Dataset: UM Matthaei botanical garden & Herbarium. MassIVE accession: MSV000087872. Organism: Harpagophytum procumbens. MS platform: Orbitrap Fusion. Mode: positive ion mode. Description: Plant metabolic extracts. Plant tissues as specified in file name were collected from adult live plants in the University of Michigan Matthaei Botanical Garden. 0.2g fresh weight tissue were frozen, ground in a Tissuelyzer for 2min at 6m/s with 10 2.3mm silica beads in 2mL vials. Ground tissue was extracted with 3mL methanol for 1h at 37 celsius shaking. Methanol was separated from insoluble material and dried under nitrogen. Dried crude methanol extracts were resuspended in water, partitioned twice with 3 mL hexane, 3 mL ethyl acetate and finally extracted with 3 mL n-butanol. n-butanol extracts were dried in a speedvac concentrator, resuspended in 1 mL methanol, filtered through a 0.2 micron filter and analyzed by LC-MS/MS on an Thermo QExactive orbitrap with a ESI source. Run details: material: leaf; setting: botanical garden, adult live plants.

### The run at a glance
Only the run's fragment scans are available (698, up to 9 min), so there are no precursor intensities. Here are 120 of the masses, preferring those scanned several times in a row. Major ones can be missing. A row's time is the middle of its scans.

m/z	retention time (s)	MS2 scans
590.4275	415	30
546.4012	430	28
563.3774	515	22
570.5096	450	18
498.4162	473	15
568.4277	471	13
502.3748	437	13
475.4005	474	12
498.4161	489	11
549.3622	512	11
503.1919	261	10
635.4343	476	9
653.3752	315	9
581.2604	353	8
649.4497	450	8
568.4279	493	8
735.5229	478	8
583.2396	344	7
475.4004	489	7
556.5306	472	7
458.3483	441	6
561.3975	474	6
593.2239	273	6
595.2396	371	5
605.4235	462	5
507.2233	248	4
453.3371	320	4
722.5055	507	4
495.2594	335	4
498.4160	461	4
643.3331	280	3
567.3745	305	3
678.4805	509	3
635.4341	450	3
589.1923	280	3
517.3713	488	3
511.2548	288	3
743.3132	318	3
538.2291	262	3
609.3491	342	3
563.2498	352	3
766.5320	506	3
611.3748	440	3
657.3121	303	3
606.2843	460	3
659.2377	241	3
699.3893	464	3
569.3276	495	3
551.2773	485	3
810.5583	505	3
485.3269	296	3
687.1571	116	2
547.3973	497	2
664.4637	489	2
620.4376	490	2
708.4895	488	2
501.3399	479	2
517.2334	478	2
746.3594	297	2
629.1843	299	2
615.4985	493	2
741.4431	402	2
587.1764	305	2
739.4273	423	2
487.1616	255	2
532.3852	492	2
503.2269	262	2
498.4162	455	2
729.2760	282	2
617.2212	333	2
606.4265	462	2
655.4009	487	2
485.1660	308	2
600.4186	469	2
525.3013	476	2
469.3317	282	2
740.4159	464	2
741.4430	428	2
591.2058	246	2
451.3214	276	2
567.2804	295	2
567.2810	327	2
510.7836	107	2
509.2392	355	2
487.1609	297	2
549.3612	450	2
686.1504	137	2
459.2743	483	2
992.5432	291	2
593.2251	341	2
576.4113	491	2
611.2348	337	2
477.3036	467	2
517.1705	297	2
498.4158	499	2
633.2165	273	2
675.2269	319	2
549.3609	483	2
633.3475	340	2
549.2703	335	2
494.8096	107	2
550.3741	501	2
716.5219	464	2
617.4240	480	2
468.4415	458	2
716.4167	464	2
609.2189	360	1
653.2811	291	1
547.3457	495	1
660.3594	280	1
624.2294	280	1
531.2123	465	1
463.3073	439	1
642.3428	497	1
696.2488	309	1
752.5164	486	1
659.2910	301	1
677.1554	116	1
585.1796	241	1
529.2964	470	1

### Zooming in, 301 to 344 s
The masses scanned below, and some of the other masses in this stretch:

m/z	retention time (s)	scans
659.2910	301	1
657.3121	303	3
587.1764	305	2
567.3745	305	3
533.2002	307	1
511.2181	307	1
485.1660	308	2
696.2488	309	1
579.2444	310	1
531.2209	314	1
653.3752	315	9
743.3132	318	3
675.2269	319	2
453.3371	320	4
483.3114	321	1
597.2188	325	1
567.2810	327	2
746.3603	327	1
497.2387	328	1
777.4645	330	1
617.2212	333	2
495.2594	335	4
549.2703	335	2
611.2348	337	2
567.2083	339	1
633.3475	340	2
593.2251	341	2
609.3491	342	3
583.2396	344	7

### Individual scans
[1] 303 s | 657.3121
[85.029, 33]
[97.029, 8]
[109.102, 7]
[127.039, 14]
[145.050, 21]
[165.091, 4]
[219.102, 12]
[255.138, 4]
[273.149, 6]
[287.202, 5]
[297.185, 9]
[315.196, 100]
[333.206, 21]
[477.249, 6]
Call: Ion formula C32H49O14+; adduct and structure open. Class: Prenol lipids.
Peak formulas, by exact mass: 85.029 = C4H5O2+; 97.029 = C5H5O2+; 109.102 = C8H13+; 127.039 = C6H7O3+; 145.050 = C6H9O4+; 165.091 = C10H13O2+; 219.102 = C13H15O3+; 255.138 = C17H19O2+; 273.149 = C17H21O3+; 287.202 = C19H27O2+; 297.185 = C20H25O2+; 315.196 = C20H27O3+; 333.206 = C20H29O4+; 477.249 = C26H37O8+

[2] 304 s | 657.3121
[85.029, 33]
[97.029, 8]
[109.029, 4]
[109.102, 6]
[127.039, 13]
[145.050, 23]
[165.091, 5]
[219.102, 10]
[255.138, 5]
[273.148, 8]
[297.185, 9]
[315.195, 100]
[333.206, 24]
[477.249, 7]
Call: Ion C32H49O14+, likely [M+H]+ of C32H48O14; structure open. Class: Prenol lipids.
Peak formulas, by exact mass: 85.029 = C4H5O2+; 97.029 = C5H5O2+; 109.102 = C8H13+; 127.039 = C6H7O3+; 145.050 = C6H9O4+; 165.091 = C10H13O2+; 219.102 = C13H15O3+; 255.138 = C17H19O2+; 273.148 = C17H21O3+; 297.185 = C20H25O2+; 315.195 = C20H27O3+; 333.206 = C20H29O4+; 477.249 = C26H37O8+

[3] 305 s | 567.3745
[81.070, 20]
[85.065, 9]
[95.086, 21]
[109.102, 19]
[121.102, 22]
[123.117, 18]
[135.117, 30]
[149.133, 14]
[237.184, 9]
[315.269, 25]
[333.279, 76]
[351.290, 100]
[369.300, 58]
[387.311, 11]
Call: Tentative composition C28H55O11+.
Peak formulas, by exact mass: 81.070 = C6H9+; 85.065 = C5H9O+; 95.086 = C7H11+; 109.102 = C8H13+; 121.102 = C9H13+; 123.117 = C9H15+; 135.117 = C10H15+; 149.133 = C11H17+; 237.184 = C15H25O2+; 369.300 = C22H41O4+; 387.311 = C22H43O5+

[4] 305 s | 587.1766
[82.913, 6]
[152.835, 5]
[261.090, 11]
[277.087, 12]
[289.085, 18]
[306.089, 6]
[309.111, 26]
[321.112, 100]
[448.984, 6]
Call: Ion formula C29H31O13+; adduct and structure open.
Peak formulas, by exact mass: 277.087 = C18H13O3+; 289.085 = C19H13O3+; 309.111 = C19H17O4+; 321.112 = C20H17O4+

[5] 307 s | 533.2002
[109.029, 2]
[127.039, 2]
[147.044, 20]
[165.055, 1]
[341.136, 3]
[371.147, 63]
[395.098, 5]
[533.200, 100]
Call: Tentative composition C25H34NaO11+.
Peak formulas, by exact mass: 147.044 = C9H7O2+; 341.136 = C18H22NaO5+; 371.147 = C19H24NaO6+; 395.098 = C18H19O10+; 533.200 = C25H34NaO11+ precursor

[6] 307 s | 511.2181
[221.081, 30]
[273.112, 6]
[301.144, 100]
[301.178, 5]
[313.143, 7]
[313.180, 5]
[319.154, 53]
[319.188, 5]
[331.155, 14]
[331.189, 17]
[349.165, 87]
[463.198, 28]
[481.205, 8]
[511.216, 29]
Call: Tentative composition C25H35O11+.
Possible structures for C25H34O11 [M+H]+ (probability): CC(C)c1oc(=O)cc2c1C(O)C1OC(=O)C3(C)CC(OC4OC(CO)C(O)C(O)C4O)CC2(C)C13 (12%); CC(C)c1oc(=O)cc2c1C(O)C1OC(=O)C3(C)CCC(OC4OC(CO)C(O)C(O)C4O)C2(C)C13 (6%); something else (82%)
Peak formulas, by exact mass: 221.081 = C12H13O4+; 273.112 = C16H17O4+; 301.144 = C18H21O4+; 313.143 = C19H21O4+; 313.180 = C20H25O3+; 319.154 = C18H23O5+; 331.155 = C19H23O5+; 349.165 = C19H25O6+; 463.198 = C24H31O9+ loss of CH4O2; 481.205 = C24H33O10+ loss of CH2O; 511.216 = C25H35O11+ precursor

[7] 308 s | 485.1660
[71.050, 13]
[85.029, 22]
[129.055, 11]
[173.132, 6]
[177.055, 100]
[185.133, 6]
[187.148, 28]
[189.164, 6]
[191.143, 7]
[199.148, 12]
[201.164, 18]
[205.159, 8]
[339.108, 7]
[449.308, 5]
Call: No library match. Tentative formulas, best first: C22H29O12+, score 0.84. If right, neutral C22H28O12, [M+H]+. Under C22H29O12+: fragment formulas: 339.108 C16H19O8+, 205.159 C14H21O+, 201.164 C15H21+, 199.148 C15H19+, 191.143 C13H19O+, 189.164 C14H21+, 187.148 C14H19+, 185.133 C14H17+, 177.055 C10H9O3+, 173.132 C13H17+, 129.055 C6H9O3+, 85.029 C4H5O2+, 71.050 C4H7O+.

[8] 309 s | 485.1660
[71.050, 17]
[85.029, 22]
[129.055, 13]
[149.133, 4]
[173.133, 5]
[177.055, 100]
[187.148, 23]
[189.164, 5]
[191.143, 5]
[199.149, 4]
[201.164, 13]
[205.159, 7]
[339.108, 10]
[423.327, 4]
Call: Ion formula C22H29O12+; adduct and structure open.
Peak formulas, by exact mass: 71.050 = C4H7O+; 85.029 = C4H5O2+; 129.055 = C6H9O3+; 149.133 = C11H17+; 173.133 = C13H17+; 177.055 = C10H9O3+; 187.148 = C14H19+; 189.164 = C14H21+; 191.143 = C13H19O+; 199.149 = C15H19+; 201.164 = C15H21+; 205.159 = C14H21O+; 339.108 = C16H19O8+

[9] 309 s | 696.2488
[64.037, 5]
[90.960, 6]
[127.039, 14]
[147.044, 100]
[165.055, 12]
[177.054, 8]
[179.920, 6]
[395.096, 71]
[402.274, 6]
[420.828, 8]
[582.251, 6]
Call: Ion C32H42NO16+, likely [M+NH4]+ of C32H38O16; structure open. Class: Cinnamic acids and derivatives.
Peak formulas, by exact mass: 127.039 = C6H7O3+; 147.044 = C9H7O2+; 165.055 = C9H9O3+; 177.054 = C10H9O3+; 395.096 = C18H19O10+

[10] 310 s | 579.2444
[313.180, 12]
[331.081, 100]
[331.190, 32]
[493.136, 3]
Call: Ion C29H39O12+, likely [M+H]+ of C29H38O12; structure open. Class: Prenol lipids. A better scan would help confirm this.
Peak formulas, by exact mass: 313.180 = C20H25O3+; 331.081 = C17H15O7+; 331.190 = C20H27O4+

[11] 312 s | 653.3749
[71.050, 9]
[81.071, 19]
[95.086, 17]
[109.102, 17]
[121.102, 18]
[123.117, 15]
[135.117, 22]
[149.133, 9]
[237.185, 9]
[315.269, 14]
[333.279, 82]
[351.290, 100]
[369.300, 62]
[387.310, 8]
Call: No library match. Tentative formulas, best first: C31H57O14+, score 0.75. If right, neutral C31H56O14, [M+H]+. Under C31H57O14+: fragments: 387.310 C22H43O5+, 369.300 C22H41O4+, 351.290 C22H39O3+, 333.279 C22H37O2+, 315.269 C22H35O+, 237.185 C15H25O2+, 149.133 C11H17+, 135.117 C10H15+, 123.117 C9H15+, 121.102 C9H13+, 109.102 C8H13+, 95.086 C7H11+, 81.071 C6H9+, 71.050 C4H7O+.

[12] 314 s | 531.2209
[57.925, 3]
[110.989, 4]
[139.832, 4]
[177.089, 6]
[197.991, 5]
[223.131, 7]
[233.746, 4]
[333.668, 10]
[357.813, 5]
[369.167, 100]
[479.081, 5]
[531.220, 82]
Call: Tentative composition C26H36NaO10+.
Peak formulas, by exact mass: 177.089 = C9H14NaO2+; 223.131 = C11H20NaO3+; 369.167 = C20H26NaO5+; 531.220 = C26H36NaO10+ precursor

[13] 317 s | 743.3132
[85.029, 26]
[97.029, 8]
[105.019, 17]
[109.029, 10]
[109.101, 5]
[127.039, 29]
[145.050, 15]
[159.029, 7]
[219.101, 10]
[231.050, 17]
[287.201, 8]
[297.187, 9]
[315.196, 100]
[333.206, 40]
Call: Ion C35H51O17+, likely [M+H]+ of C35H50O17; structure open.
Peak formulas, by exact mass: 85.029 = C4H5O2+; 97.029 = C5H5O2+; 105.019 = C3H5O4+; 109.029 = C6H5O2+; 109.101 = C8H13+; 127.039 = C6H7O3+; 145.050 = C6H9O4+; 159.029 = C6H7O5+; 219.101 = C13H15O3+; 231.050 = C9H11O7+; 287.201 = C19H27O2+; 297.187 = C20H25O2+; 315.196 = C20H27O3+; 333.206 = C20H29O4+

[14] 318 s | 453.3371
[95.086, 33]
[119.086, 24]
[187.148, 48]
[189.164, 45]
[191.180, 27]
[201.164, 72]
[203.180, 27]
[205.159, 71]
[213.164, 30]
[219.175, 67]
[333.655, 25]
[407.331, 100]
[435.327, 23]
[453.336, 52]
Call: Ion formula C30H45O3+; adduct and structure open. Class: Prenol lipids.
Peak formulas, by exact mass: 95.086 = C7H11+; 119.086 = C9H11+; 187.148 = C14H19+; 189.164 = C14H21+; 191.180 = C14H23+; 201.164 = C15H21+; 203.180 = C15H23+; 205.159 = C14H21O+; 213.164 = C16H21+; 219.175 = C15H23O+; 407.331 = C29H43O+ loss of CH2O2; 435.327 = C30H43O2+ loss of H2O; 453.336 = C30H45O3+ precursor

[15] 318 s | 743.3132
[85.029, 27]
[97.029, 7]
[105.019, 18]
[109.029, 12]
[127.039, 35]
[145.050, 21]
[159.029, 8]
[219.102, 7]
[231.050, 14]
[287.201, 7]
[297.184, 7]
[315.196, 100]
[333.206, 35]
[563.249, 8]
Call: Ion C35H51O17+, likely [M+H]+ of C35H50O17; structure open.
Peak formulas, by exact mass: 85.029 = C4H5O2+; 97.029 = C5H5O2+; 105.019 = C3H5O4+; 109.029 = C6H5O2+; 127.039 = C6H7O3+; 145.050 = C6H9O4+; 159.029 = C6H7O5+; 219.102 = C13H15O3+; 231.050 = C9H11O7+; 287.201 = C19H27O2+; 297.184 = C20H25O2+; 315.196 = C20H27O3+; 333.206 = C20H29O4+; 563.249 = C29H39O11+

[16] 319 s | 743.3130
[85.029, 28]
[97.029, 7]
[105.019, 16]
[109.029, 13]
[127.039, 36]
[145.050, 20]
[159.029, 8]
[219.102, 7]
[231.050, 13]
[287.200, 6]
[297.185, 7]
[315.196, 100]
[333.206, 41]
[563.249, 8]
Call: Ion C35H51O17+, likely [M+H]+ of C35H50O17; structure open.
Peak formulas, by exact mass: 85.029 = C4H5O2+; 97.029 = C5H5O2+; 105.019 = C3H5O4+; 109.029 = C6H5O2+; 127.039 = C6H7O3+; 145.050 = C6H9O4+; 159.029 = C6H7O5+; 219.102 = C13H15O3+; 231.050 = C9H11O7+; 287.200 = C19H27O2+; 297.185 = C20H25O2+; 315.196 = C20H27O3+; 333.206 = C20H29O4+; 563.249 = C29H39O11+

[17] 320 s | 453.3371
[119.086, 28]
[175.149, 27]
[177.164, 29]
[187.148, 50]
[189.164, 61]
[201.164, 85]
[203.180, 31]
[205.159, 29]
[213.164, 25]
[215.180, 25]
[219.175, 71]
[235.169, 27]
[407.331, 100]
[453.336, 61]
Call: Ion formula C30H45O3+; adduct and structure open. Class: Prenol lipids.
Peak formulas, by exact mass: 119.086 = C9H11+; 175.149 = C13H19+; 177.164 = C13H21+; 187.148 = C14H19+; 189.164 = C14H21+; 201.164 = C15H21+; 203.180 = C15H23+; 205.159 = C14H21O+; 213.164 = C16H21+; 215.180 = C16H23+; 219.175 = C15H23O+; 235.169 = C15H23O2+; 407.331 = C29H43O+ loss of CH2O2; 453.336 = C30H45O3+ precursor

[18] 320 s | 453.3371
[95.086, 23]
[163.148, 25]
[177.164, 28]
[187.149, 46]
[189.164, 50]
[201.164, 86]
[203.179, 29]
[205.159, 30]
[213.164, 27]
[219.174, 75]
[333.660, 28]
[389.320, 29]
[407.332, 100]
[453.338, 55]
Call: Ion formula C30H45O3+; adduct and structure open. Class: Prenol lipids.
Peak formulas, by exact mass: 95.086 = C7H11+; 163.148 = C12H19+; 177.164 = C13H21+; 187.149 = C14H19+; 189.164 = C14H21+; 201.164 = C15H21+; 203.179 = C15H23+; 205.159 = C14H21O+; 213.164 = C16H21+; 219.174 = C15H23O+; 389.320 = C29H41+ loss of CH2O2 + H2O; 407.332 = C29H43O+ loss of CH2O2; 453.338 = C30H45O3+ precursor

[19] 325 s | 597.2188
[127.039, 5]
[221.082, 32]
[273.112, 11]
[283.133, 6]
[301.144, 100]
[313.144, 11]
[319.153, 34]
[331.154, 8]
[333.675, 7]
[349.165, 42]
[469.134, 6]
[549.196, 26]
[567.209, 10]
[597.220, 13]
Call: Tentative composition C28H37O14+.
Peak formulas, by exact mass: 127.039 = C6H7O3+; 221.082 = C12H13O4+; 273.112 = C16H17O4+; 283.133 = C18H19O3+; 301.144 = C18H21O4+; 313.144 = C19H21O4+; 319.153 = C18H23O5+; 331.154 = C19H23O5+; 349.165 = C19H25O6+; 469.134 = C21H25O12+; 549.196 = C27H33O12+ loss of CH4O2; 567.209 = C27H35O13+ loss of CH2O; 597.220 = C28H37O14+ precursor

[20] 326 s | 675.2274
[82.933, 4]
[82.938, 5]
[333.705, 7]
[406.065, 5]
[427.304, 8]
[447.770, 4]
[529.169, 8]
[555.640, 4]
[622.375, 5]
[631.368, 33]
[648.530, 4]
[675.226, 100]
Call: Tentative composition C31H40NaO15+. A better scan would help confirm this.

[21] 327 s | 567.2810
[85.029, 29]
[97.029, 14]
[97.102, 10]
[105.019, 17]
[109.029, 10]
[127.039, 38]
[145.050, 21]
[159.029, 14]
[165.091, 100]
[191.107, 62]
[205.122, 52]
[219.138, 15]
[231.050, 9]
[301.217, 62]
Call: Ion C29H43O11+, likely [M+H]+ of C29H42O11; structure open. Class: Prenol lipids.
Peak formulas, by exact mass: 85.029 = C4H5O2+; 97.029 = C5H5O2+; 97.102 = C7H13+; 105.019 = C3H5O4+; 109.029 = C6H5O2+; 127.039 = C6H7O3+; 145.050 = C6H9O4+; 159.029 = C6H7O5+; 165.091 = C10H13O2+; 191.107 = C12H15O2+; 205.122 = C13H17O2+; 219.138 = C14H19O2+; 231.050 = C9H11O7+; 301.217 = C20H29O2+

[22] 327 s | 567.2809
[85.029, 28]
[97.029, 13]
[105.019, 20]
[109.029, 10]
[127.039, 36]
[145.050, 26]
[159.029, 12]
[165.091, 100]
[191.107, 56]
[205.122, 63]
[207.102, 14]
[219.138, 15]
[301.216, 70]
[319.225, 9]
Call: Ion C29H43O11+, likely [M+H]+ of C29H42O11; structure open. Class: Prenol lipids.
Peak formulas, by exact mass: 85.029 = C4H5O2+; 97.029 = C5H5O2+; 105.019 = C3H5O4+; 109.029 = C6H5O2+; 127.039 = C6H7O3+; 145.050 = C6H9O4+; 159.029 = C6H7O5+; 165.091 = C10H13O2+; 191.107 = C12H15O2+; 205.122 = C13H17O2+; 207.102 = C12H15O3+; 219.138 = C14H19O2+; 301.216 = C20H29O2+

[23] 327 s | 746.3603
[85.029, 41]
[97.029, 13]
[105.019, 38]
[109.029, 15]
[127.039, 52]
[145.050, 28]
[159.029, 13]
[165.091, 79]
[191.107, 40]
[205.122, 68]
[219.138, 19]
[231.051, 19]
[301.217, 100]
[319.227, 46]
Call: Ion C35H56NO16+, likely [M+NH4]+ of C35H52O16; structure open. Class: Prenol lipids.
Peak formulas, by exact mass: 85.029 = C4H5O2+; 97.029 = C5H5O2+; 105.019 = C3H5O4+; 109.029 = C6H5O2+; 127.039 = C6H7O3+; 145.050 = C6H9O4+; 159.029 = C6H7O5+; 165.091 = C10H13O2+; 191.107 = C12H15O2+; 205.122 = C13H17O2+; 219.138 = C14H19O2+; 231.051 = C9H11O7+; 301.217 = C20H29O2+; 319.227 = C20H31O3+

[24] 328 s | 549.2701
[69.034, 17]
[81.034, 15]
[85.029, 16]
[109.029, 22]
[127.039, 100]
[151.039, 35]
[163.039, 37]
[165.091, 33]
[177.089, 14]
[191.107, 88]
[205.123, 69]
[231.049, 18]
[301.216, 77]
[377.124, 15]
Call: Tentative composition C29H41O10+.
Peak formulas, by exact mass: 69.034 = C4H5O+; 81.034 = C5H5O+; 85.029 = C4H5O2+; 109.029 = C6H5O2+; 127.039 = C6H7O3+; 151.039 = C8H7O3+; 163.039 = C9H7O3+; 165.091 = C10H13O2+; 191.107 = C12H15O2+; 205.123 = C13H17O2+; 231.049 = C9H11O7+; 301.216 = C20H29O2+; 377.124 = C19H21O8+

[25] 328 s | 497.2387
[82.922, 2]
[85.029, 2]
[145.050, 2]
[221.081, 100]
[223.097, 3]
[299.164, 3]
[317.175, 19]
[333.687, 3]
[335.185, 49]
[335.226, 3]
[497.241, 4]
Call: Tentative composition C25H37O10+.
Peak formulas, by exact mass: 221.081 = C12H13O4+; 317.175 = C19H25O4+; 335.185 = C19H27O5+; 497.241 = C25H37O10+ precursor

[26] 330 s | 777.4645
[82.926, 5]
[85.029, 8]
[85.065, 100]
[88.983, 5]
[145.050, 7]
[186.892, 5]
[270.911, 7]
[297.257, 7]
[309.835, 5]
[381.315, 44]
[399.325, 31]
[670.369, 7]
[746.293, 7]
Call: Tentative composition C39H69O15+. Class: Steroids and steroid derivatives.
Peak formulas, by exact mass: 85.029 = C4H5O2+; 85.065 = C5H9O+; 145.050 = C6H9O4+; 297.257 = C22H33+; 381.315 = C27H41O+; 399.325 = C27H43O2+

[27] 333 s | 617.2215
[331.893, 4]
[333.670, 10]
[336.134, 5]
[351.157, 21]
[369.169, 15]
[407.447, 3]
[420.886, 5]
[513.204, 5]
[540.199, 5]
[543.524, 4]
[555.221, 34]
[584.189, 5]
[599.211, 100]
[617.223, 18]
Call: Ion C29H38NaO13+, likely [M+Na]+ of C29H38O13; structure open.
Peak formulas, by exact mass: 351.157 = C20H24NaO4+; 555.221 = C28H36NaO10+ loss of CH2O3; 599.211 = C29H36NaO12+ loss of H2O; 617.223 = C29H38NaO13+ precursor

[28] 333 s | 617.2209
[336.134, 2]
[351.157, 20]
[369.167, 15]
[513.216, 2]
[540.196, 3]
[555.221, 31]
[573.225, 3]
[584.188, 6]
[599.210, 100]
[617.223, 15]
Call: Ion C29H38NaO13+, likely [M+Na]+ of C29H38O13; structure open.
Peak formulas, by exact mass: 351.157 = C20H24NaO4+; 369.167 = C20H26NaO5+; 555.221 = C28H36NaO10+ loss of CH2O3; 599.210 = C29H36NaO12+ loss of H2O; 617.223 = C29H38NaO13+ precursor

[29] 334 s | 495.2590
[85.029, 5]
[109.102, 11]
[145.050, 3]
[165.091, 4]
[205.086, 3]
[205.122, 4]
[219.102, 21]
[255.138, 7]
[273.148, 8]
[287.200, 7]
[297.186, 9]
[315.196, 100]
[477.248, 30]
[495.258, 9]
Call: Ion formula C26H39O9+; adduct and structure open.
Peak formulas, by exact mass: 85.029 = C4H5O2+; 109.102 = C8H13+; 205.122 = C13H17O2+; 219.102 = C13H15O3+; 255.138 = C17H19O2+; 273.148 = C17H21O3+; 287.200 = C19H27O2+; 297.186 = C20H25O2+; 315.196 = C20H27O3+; 477.248 = C26H37O8+ loss of H2O; 495.258 = C26H39O9+ precursor

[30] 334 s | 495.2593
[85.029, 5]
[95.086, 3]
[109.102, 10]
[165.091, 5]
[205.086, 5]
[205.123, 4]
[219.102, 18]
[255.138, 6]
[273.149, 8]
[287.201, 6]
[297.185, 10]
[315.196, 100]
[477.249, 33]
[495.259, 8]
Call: Ion C26H39O9+, likely [M+H]+ of C26H38O9; structure open.
Peak formulas, by exact mass: 85.029 = C4H5O2+; 109.102 = C8H13+; 165.091 = C10H13O2+; 205.086 = C12H13O3+; 219.102 = C13H15O3+; 255.138 = C17H19O2+; 273.149 = C17H21O3+; 287.201 = C19H27O2+; 297.185 = C20H25O2+; 315.196 = C20H27O3+; 477.249 = C26H37O8+ loss of H2O; 495.259 = C26H39O9+ precursor

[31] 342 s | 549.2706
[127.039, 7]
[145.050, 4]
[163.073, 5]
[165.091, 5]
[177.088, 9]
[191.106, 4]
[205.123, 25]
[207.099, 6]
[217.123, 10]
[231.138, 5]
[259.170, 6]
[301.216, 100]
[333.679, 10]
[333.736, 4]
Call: Tentative composition C29H41O10+.
Peak formulas, by exact mass: 127.039 = C6H7O3+; 165.091 = C10H13O2+; 191.106 = C12H15O2+; 205.123 = C13H17O2+; 217.123 = C14H17O2+; 231.138 = C15H19O2+; 259.170 = C17H23O2+; 301.216 = C20H29O2+

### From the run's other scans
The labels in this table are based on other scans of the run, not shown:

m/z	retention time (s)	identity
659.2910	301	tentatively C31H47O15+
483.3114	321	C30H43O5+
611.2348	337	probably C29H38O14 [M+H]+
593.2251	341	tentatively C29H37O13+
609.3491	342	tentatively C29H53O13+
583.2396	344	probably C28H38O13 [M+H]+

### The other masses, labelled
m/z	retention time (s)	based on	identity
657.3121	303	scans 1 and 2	probably C32H48O14 [M+H]+
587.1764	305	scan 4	C29H31O13+
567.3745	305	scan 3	tentatively C28H55O11+
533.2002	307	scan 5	tentatively C25H34NaO11+
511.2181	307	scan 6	tentatively C25H35O11+
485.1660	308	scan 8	C22H29O12+
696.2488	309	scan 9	probably C32H38O16 [M+NH4]+
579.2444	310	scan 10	probably C29H38O12 [M+H]+
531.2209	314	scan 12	tentatively C26H36NaO10+
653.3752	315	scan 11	unlabelled
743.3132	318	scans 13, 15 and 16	probably C35H50O17 [M+H]+
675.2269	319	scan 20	tentatively C31H40NaO15+
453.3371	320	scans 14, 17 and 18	C30H45O3+
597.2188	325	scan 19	tentatively C28H37O14+
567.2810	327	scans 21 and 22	probably C29H42O11 [M+H]+
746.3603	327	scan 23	probably C35H52O16 [M+NH4]+
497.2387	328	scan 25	tentatively C25H37O10+
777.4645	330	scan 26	tentatively C39H69O15+
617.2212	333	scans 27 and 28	probably C29H38O13 [M+Na]+
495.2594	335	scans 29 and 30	probably C26H38O9 [M+H]+
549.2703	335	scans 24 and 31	tentatively C29H41O10+
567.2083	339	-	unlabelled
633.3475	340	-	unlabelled